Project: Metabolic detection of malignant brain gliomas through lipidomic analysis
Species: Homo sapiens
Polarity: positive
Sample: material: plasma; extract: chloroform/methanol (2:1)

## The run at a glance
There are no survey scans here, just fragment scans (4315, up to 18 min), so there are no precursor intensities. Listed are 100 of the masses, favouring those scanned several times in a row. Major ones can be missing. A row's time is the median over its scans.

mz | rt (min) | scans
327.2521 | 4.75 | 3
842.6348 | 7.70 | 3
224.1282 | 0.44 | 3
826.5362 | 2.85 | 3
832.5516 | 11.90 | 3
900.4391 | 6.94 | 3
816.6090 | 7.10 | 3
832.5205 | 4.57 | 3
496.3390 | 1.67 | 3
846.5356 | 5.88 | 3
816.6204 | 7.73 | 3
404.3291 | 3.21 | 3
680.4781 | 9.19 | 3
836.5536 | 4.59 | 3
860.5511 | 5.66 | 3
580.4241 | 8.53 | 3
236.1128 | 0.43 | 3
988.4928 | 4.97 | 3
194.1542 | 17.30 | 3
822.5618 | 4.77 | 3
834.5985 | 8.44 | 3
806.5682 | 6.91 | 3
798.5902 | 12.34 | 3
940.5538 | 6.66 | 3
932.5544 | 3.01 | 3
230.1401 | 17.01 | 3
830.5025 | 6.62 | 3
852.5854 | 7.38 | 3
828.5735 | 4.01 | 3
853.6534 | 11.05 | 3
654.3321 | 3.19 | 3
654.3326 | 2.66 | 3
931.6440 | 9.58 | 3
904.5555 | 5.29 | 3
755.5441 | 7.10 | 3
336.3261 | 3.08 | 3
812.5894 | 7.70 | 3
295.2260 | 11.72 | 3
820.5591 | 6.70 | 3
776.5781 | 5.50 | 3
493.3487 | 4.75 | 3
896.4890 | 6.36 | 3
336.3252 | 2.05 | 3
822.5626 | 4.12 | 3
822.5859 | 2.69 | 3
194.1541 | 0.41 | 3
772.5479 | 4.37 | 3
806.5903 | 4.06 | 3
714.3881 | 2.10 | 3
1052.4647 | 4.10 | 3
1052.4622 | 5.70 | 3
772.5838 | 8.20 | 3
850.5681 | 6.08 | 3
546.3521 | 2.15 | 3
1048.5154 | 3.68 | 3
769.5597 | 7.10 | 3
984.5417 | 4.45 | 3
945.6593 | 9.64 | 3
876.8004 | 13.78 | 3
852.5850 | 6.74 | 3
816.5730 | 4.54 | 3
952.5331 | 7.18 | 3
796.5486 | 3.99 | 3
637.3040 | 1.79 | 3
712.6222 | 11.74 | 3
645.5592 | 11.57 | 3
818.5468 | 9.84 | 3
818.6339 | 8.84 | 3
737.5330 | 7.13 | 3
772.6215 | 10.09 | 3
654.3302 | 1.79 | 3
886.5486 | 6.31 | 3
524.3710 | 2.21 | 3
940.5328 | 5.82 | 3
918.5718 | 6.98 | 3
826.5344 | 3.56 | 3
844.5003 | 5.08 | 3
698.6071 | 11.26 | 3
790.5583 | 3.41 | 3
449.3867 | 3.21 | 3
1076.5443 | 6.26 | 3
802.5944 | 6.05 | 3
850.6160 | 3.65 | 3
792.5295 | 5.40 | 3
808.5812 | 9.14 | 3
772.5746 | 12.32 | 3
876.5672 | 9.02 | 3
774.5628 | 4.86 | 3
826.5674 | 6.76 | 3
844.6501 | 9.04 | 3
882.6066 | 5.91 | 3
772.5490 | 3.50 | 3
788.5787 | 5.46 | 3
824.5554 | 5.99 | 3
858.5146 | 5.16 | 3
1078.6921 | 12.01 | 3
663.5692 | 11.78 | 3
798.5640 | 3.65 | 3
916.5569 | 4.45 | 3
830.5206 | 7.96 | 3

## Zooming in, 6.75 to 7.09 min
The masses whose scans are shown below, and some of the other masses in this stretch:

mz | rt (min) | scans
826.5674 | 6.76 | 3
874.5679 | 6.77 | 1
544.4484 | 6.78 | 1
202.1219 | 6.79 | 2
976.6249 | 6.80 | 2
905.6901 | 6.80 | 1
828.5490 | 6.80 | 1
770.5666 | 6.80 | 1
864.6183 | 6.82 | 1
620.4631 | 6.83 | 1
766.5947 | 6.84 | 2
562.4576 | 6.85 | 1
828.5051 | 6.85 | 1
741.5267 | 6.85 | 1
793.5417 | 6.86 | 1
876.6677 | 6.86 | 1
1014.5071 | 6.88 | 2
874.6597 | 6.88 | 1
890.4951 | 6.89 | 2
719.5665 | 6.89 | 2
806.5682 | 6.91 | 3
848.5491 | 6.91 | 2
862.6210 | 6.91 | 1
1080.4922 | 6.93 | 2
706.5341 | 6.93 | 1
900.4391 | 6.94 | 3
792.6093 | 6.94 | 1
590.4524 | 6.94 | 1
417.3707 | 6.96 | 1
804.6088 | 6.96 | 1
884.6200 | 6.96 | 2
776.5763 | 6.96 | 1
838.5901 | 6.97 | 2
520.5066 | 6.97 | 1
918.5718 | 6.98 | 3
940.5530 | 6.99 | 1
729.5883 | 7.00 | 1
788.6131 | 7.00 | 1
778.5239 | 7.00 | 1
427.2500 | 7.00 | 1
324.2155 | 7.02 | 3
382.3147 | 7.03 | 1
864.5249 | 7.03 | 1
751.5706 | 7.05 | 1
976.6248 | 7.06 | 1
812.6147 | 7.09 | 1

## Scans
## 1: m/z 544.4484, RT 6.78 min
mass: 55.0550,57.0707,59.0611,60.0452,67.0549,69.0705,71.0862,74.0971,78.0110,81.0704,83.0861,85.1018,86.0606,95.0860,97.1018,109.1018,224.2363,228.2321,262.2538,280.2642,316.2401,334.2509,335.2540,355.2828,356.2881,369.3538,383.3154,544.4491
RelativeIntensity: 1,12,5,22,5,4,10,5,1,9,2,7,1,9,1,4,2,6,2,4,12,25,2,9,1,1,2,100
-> Fragments with one fitting formula: 109.1018 C8H13+, 97.1018 C7H13+, 95.0860 C7H11+, 86.0606 C4H8NO+, 85.1018 C6H13+, 83.0861 C6H11+, 81.0704 C6H9+, 74.0971 C4H12N+, 71.0862 C5H11+, 69.0705 C5H9+, 67.0549 C5H7+, 60.0452 C2H6NO+, 59.0611 C2H7N2+, 57.0707 C4H9+.

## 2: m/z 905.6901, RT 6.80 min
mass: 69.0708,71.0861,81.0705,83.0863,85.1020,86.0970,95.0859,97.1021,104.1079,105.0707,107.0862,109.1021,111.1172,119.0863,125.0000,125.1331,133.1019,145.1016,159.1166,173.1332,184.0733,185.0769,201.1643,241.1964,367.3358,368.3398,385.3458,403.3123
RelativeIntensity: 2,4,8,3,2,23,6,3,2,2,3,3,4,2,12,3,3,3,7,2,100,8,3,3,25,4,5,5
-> Fragments with one fitting formula: 95.0859 C7H11+, 86.0970 C5H12N+, 81.0705 C6H9+.

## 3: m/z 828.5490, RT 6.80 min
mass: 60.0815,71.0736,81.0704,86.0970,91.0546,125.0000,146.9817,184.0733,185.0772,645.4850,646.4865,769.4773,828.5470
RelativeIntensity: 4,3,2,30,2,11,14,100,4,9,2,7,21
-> Tentative composition C46H80NNaO8P+. Estimated probability 0.85. Likely class: Glycerophospholipids.
Fragment ions: m/z 828.5470 C46H80NNaO8P+ (precursor) | m/z 769.4773 C43H71NaO8P+ (loss of C3H9N) | m/z 146.9817 C2H5NaO4P+ | m/z 86.0970 C5H12N+

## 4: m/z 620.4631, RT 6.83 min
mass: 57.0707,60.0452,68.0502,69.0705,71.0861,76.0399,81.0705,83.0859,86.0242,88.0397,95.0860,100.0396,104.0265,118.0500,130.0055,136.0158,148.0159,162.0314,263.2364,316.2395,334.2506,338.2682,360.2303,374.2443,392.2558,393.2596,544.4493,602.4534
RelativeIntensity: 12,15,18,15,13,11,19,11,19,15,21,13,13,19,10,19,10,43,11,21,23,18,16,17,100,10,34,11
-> Neutral losses: H2O to 602.4534. Formula candidates: C33H67NO7P+, score 0.85. If right, neutral C33H66NO7P, [M+H]+. Assuming C33H67NO7P+: fragments: 602.4534 C33H65NO6P+, 544.4493 C31H63NO4P+, 392.2558 C19H39NO5P+, 374.2443 C19H37NO4P+, 360.2303 C18H35NO4P+, 338.2682 C20H36NO3+, 334.2506 C17H37NO3P+, 263.2364 C18H31O+, 162.0314 C5H9NO3P+, 148.0159 C4H7NO3P+, 136.0158 C3H7NO3P+, 118.0500 C4H8NO3+, 100.0396 C4H6NO2+, 95.0860 C7H11+, 88.0397 C3H6NO2+, 86.0242 C3H4NO2+, 83.0859 C6H11+, 81.0705 C6H9+, 76.0399 C2H6NO2+, 71.0861 C5H11+, 69.0705 C5H9+, 68.0502 C4H6N+, 60.0452 C2H6NO+, 57.0707 C4H9+.

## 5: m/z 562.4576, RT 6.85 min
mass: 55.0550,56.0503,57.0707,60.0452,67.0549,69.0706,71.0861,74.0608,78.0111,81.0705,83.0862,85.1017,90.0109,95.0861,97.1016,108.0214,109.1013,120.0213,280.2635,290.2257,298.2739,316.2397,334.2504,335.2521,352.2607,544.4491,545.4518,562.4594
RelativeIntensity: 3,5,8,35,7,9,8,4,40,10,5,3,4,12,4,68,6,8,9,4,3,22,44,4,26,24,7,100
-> Neutral losses: H2O to 544.4491. Formula candidates: C33H60N3O4+, score 0.61; C31H65NO5P+, score 0.36. If right, neutral C33H59N3O4, [M+H]+. Assuming C33H60N3O4+: fragments: 544.4491 C33H58N3O3+, 352.2607 C19H34N3O3+, 334.2504 C19H32N3O2+, 316.2397 C19H30N3O+, 298.2739 C18H36NO2+, 280.2635 C18H34NO+, 109.1013 C8H13+, 97.1016 C7H13+, 95.0861 C7H11+, 85.1017 C6H13+, 83.0862 C6H11+, 81.0705 C6H9+, 74.0608 C3H8NO+, 71.0861 C5H11+, 69.0706 C5H9+, 67.0549 C5H7+, 60.0452 C2H6NO+, 57.0707 C4H9+, 56.0503 C3H6N+, 55.0550 C4H7+.

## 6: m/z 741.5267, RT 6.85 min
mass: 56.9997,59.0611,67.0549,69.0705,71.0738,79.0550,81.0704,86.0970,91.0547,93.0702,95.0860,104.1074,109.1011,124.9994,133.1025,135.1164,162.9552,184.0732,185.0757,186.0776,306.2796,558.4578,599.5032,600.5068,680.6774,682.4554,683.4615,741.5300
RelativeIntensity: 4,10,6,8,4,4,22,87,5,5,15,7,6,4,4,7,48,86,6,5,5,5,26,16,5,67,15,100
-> Neutral losses: C3H9N to 682.4554. Fragments with one fitting formula: 109.1011 C8H13+, 104.1074 C5H14NO+, 95.0860 C7H11+, 93.0702 C7H9+, 91.0547 C7H7+, 86.0970 C5H12N+, 81.0704 C6H9+, 79.0550 C6H7+, 69.0705 C5H9+, 67.0549 C5H7+, 59.0611 C2H7N2+.

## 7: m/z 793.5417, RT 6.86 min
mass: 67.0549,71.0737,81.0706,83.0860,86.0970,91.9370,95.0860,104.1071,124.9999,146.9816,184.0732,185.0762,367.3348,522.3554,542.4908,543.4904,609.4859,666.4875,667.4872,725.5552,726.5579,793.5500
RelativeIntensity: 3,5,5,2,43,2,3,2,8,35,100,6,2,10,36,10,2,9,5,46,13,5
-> Fragments with one fitting formula: 86.0970 C5H12N+, 81.0706 C6H9+.

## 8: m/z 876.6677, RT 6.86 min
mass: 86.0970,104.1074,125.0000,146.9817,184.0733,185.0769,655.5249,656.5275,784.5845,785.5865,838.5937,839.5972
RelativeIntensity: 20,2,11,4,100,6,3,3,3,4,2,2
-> Probably PC 40:1;O2, C48H94NO10P, as [M+H]+. Estimated probability 0.72.
Fragment ions: m/z 125.0000 C2H6O4P+ | m/z 86.0970 C5H12N+

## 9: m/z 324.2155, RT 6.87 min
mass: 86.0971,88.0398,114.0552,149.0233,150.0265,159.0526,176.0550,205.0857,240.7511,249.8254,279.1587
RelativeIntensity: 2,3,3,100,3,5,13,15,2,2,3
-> Tentatively 2-O-(3-methylbutyl) 1-O-pentyl benzene-1,2-dicarboxylate, CCCCCOC(=O)c1ccccc1C(=O)OCCC(C)C or a related isomer (C18H26O4, [M+NH4]+). Estimated probability 0.50. Likely class: Benzene and substituted derivatives.
Fragment ions: m/z 149.0233 C8H5O3+

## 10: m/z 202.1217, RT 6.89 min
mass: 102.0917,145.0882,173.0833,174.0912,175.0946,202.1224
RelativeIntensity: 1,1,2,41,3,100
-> Tentatively 6-ethoxy-2,4-dimethylquinoline, CCOc1ccc2nc(C)cc(C)c2c1 (C13H15NO, [M+H]+). Estimated probability 0.66.
Possible structures for C13H15NO [M+H]+ (probability): 6-ethoxy-2,4-dimethylquinoline, CCOc1ccc2nc(C)cc(C)c2c1 (0.66) | something else (0.34)
Fragment ions: m/z 202.1224 C13H16NO+ (precursor) | m/z 174.0912 C11H12NO+ (loss of C2H4)

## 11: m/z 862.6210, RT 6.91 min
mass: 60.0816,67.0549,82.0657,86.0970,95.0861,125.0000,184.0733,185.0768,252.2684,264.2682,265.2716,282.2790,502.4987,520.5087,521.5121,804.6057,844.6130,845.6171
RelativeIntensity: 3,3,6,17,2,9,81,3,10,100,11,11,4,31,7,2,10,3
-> Fragments with one fitting formula: 86.0970 C5H12N+, 82.0657 C5H8N+.

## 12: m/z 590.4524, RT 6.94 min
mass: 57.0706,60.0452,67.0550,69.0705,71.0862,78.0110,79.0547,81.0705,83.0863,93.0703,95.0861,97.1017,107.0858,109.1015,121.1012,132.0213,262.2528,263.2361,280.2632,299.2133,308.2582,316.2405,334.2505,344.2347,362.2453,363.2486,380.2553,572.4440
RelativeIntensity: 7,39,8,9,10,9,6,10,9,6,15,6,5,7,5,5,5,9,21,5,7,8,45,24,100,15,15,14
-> Neutral losses: H2O to 572.4440. Formula candidates: C34H60N3O5+, score 0.57. If right, neutral C34H59N3O5, [M+H]+. Assuming C34H60N3O5+: fragment formulas: 572.4440 C34H58N3O4+, 380.2553 C20H34N3O4+, 362.2453 C20H32N3O3+, 344.2347 C20H30N3O2+, 334.2505 C19H32N3O2+, 316.2405 C19H30N3O+, 308.2582 C19H34NO2+, 299.2133 C19H27N2O+, 280.2632 C18H34NO+, 262.2528 C18H32N+, 121.1012 C9H13+, 109.1015 C8H13+, 107.0858 C8H11+, 97.1017 C7H13+, 95.0861 C7H11+, 93.0703 C7H9+, 83.0863 C6H11+, 81.0705 C6H9+, 79.0547 C6H7+, 71.0862 C5H11+, 69.0705 C5H9+, 67.0550 C5H7+, 60.0452 C2H6NO+, 57.0706 C4H9+.

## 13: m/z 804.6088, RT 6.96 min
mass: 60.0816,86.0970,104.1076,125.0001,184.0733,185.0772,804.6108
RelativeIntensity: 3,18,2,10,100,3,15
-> C44H87NO9P+; most likely C44H86NO9P as [M+H]+. No structure assigned. Estimated probability 0.74. Likely class: Glycerophospholipids.
Fragment ions: m/z 804.6108 C44H87NO9P+ (precursor) | m/z 125.0001 C2H6O4P+ | m/z 86.0970 C5H12N+

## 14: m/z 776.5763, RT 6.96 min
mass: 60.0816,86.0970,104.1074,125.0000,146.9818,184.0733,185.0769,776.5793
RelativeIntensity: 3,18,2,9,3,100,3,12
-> C42H83NO9P+; most likely C42H82NO9P as [M+H]+. No structure assigned. Estimated probability 0.85. Likely class: Glycerophospholipids.
Fragment ions: m/z 776.5793 C42H83NO9P+ (precursor) | m/z 125.0000 C2H6O4P+ | m/z 86.0970 C5H12N+

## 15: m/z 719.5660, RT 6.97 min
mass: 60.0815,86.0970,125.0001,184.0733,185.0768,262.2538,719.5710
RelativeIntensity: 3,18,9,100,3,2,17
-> C39H80N2O7P+; most likely C39H79N2O7P as [M+H]+. No structure assigned. Estimated probability 0.87.
Fragment ions: m/z 719.5710 C39H80N2O7P+ (precursor) | m/z 125.0001 C2H6O4P+ | m/z 86.0970 C5H12N+

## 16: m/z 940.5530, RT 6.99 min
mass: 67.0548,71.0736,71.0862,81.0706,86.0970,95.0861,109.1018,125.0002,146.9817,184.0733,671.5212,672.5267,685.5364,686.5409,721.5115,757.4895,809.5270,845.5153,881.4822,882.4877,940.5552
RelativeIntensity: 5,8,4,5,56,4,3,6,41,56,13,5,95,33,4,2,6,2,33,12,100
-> Neutral losses: C3H9N to 881.4822. Fragments with one fitting formula: 86.0970 C5H12N+, 81.0706 C6H9+, 67.0548 C5H7+.

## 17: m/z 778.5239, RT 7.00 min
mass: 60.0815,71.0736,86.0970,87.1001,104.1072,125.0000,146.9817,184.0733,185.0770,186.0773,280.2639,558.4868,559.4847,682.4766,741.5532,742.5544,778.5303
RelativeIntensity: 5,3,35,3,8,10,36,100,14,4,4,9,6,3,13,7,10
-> Fragments with one fitting formula: 104.1072 C5H14NO+, 86.0970 C5H12N+.

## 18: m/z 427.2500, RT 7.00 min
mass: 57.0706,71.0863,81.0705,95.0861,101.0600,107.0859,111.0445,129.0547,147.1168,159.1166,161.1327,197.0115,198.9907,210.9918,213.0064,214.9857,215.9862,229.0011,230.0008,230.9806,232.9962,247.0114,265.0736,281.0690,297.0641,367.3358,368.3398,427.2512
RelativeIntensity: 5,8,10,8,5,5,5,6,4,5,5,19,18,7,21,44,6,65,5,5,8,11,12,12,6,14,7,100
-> Fragments with one fitting formula: 161.1327 C12H17+, 147.1168 C11H15+, 107.0859 C8H11+, 95.0861 C7H11+, 81.0705 C6H9+, 71.0863 C5H11+, 57.0706 C4H9+.

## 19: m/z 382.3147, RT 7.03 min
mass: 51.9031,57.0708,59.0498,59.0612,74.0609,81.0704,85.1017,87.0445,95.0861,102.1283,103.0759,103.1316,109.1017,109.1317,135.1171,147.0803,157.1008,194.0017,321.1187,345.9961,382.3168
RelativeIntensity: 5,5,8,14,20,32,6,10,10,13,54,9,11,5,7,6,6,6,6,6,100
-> Fragments with one fitting formula: 135.1171 C10H15+, 109.1017 C8H13+, 102.1283 C6H16N+, 95.0861 C7H11+, 87.0445 C4H7O2+, 85.1017 C6H13+, 81.0704 C6H9+, 74.0609 C3H8NO+, 59.0612 C2H7N2+, 59.0498 C3H7O+, 57.0708 C4H9+.

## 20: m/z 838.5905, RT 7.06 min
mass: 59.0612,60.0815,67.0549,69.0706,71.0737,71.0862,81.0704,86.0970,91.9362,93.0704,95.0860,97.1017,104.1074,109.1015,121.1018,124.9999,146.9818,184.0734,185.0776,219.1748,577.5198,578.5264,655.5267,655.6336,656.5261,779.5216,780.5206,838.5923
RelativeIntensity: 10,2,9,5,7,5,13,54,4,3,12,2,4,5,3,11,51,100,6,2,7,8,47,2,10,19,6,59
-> Tentative composition C45H86NNaO9P+. Estimated probability 0.52.
Fragment ions: m/z 838.5923 C45H86NNaO9P+ (precursor) | m/z 780.5206 C41H76NNaO9P+ (loss of C4H10) | m/z 779.5216 C42H77NaO9P+ (loss of C3H9N) | m/z 146.9818 C2H5NaO4P+ | m/z 109.1015 C8H13+ | m/z 104.1074 C5H14NO+ | m/z 95.0860 C7H11+ | m/z 86.0970 C5H12N+ | m/z 81.0704 C6H9+ | m/z 71.0862 C5H11+ | m/z 69.0706 C5H9+ | m/z 67.0549 C5H7+

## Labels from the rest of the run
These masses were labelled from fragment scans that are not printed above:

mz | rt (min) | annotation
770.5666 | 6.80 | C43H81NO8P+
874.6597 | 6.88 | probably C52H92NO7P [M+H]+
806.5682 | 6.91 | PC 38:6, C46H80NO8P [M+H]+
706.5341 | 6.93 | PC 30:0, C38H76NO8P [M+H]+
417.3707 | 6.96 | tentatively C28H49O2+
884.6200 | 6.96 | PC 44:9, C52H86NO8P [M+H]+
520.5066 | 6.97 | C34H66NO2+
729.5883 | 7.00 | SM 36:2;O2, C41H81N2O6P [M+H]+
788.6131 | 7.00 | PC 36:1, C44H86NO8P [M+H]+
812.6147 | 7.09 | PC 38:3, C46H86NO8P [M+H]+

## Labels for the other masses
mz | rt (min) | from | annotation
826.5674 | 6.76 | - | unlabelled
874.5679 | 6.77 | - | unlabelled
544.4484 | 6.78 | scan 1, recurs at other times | unlabelled (perhaps background, or a peak's tail)
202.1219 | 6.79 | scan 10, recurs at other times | tentatively 6-ethoxy-2,4-dimethylquinoline, C13H15NO [M+H]+ (perhaps background, or a peak's tail)
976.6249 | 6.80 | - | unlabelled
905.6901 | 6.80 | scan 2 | unlabelled
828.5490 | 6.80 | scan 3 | tentatively C46H80NNaO8P+
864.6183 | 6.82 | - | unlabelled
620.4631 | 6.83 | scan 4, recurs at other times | unlabelled (perhaps background, or a peak's tail)
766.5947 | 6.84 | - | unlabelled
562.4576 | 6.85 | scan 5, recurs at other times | unlabelled (perhaps background, or a peak's tail)
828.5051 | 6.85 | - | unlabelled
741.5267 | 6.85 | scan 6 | unlabelled
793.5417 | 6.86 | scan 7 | unlabelled
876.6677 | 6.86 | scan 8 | likely PC 40:1;O2, C48H94NO10P [M+H]+
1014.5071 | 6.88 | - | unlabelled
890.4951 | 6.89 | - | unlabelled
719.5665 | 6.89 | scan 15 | probably C39H79N2O7P [M+H]+
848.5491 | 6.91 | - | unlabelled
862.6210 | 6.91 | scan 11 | unlabelled
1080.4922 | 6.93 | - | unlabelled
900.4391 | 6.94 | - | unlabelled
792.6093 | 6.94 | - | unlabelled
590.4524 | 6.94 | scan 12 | unlabelled
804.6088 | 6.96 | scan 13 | probably C44H86NO9P [M+H]+
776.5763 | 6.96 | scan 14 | probably C42H82NO9P [M+H]+
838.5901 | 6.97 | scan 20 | tentatively C45H86NNaO9P+
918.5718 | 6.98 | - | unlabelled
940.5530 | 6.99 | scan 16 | unlabelled
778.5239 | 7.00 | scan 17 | unlabelled
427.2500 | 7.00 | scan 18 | unlabelled
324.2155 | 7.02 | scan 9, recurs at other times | tentatively 2-O-(3-methylbutyl) 1-O-pentyl benzene-1,2-dicarboxylate or an isomer, C18H26O4 [M+NH4]+, usually a lab contaminant (perhaps background, or a peak's tail)
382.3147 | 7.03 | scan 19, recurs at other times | unlabelled (perhaps background, or a peak's tail)
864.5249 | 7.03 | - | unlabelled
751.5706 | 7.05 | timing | probably [M+Na]+ of the molecule that gives 729.5883 (SM 36:2;O2)
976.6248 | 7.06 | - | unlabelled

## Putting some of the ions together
- At 7.00 min, 2 masses probably come from one molecule, SM 36:2;O2 (C41H81N2O6P): 729.5883 [M+H]+ and 751.5706 [M+Na]+.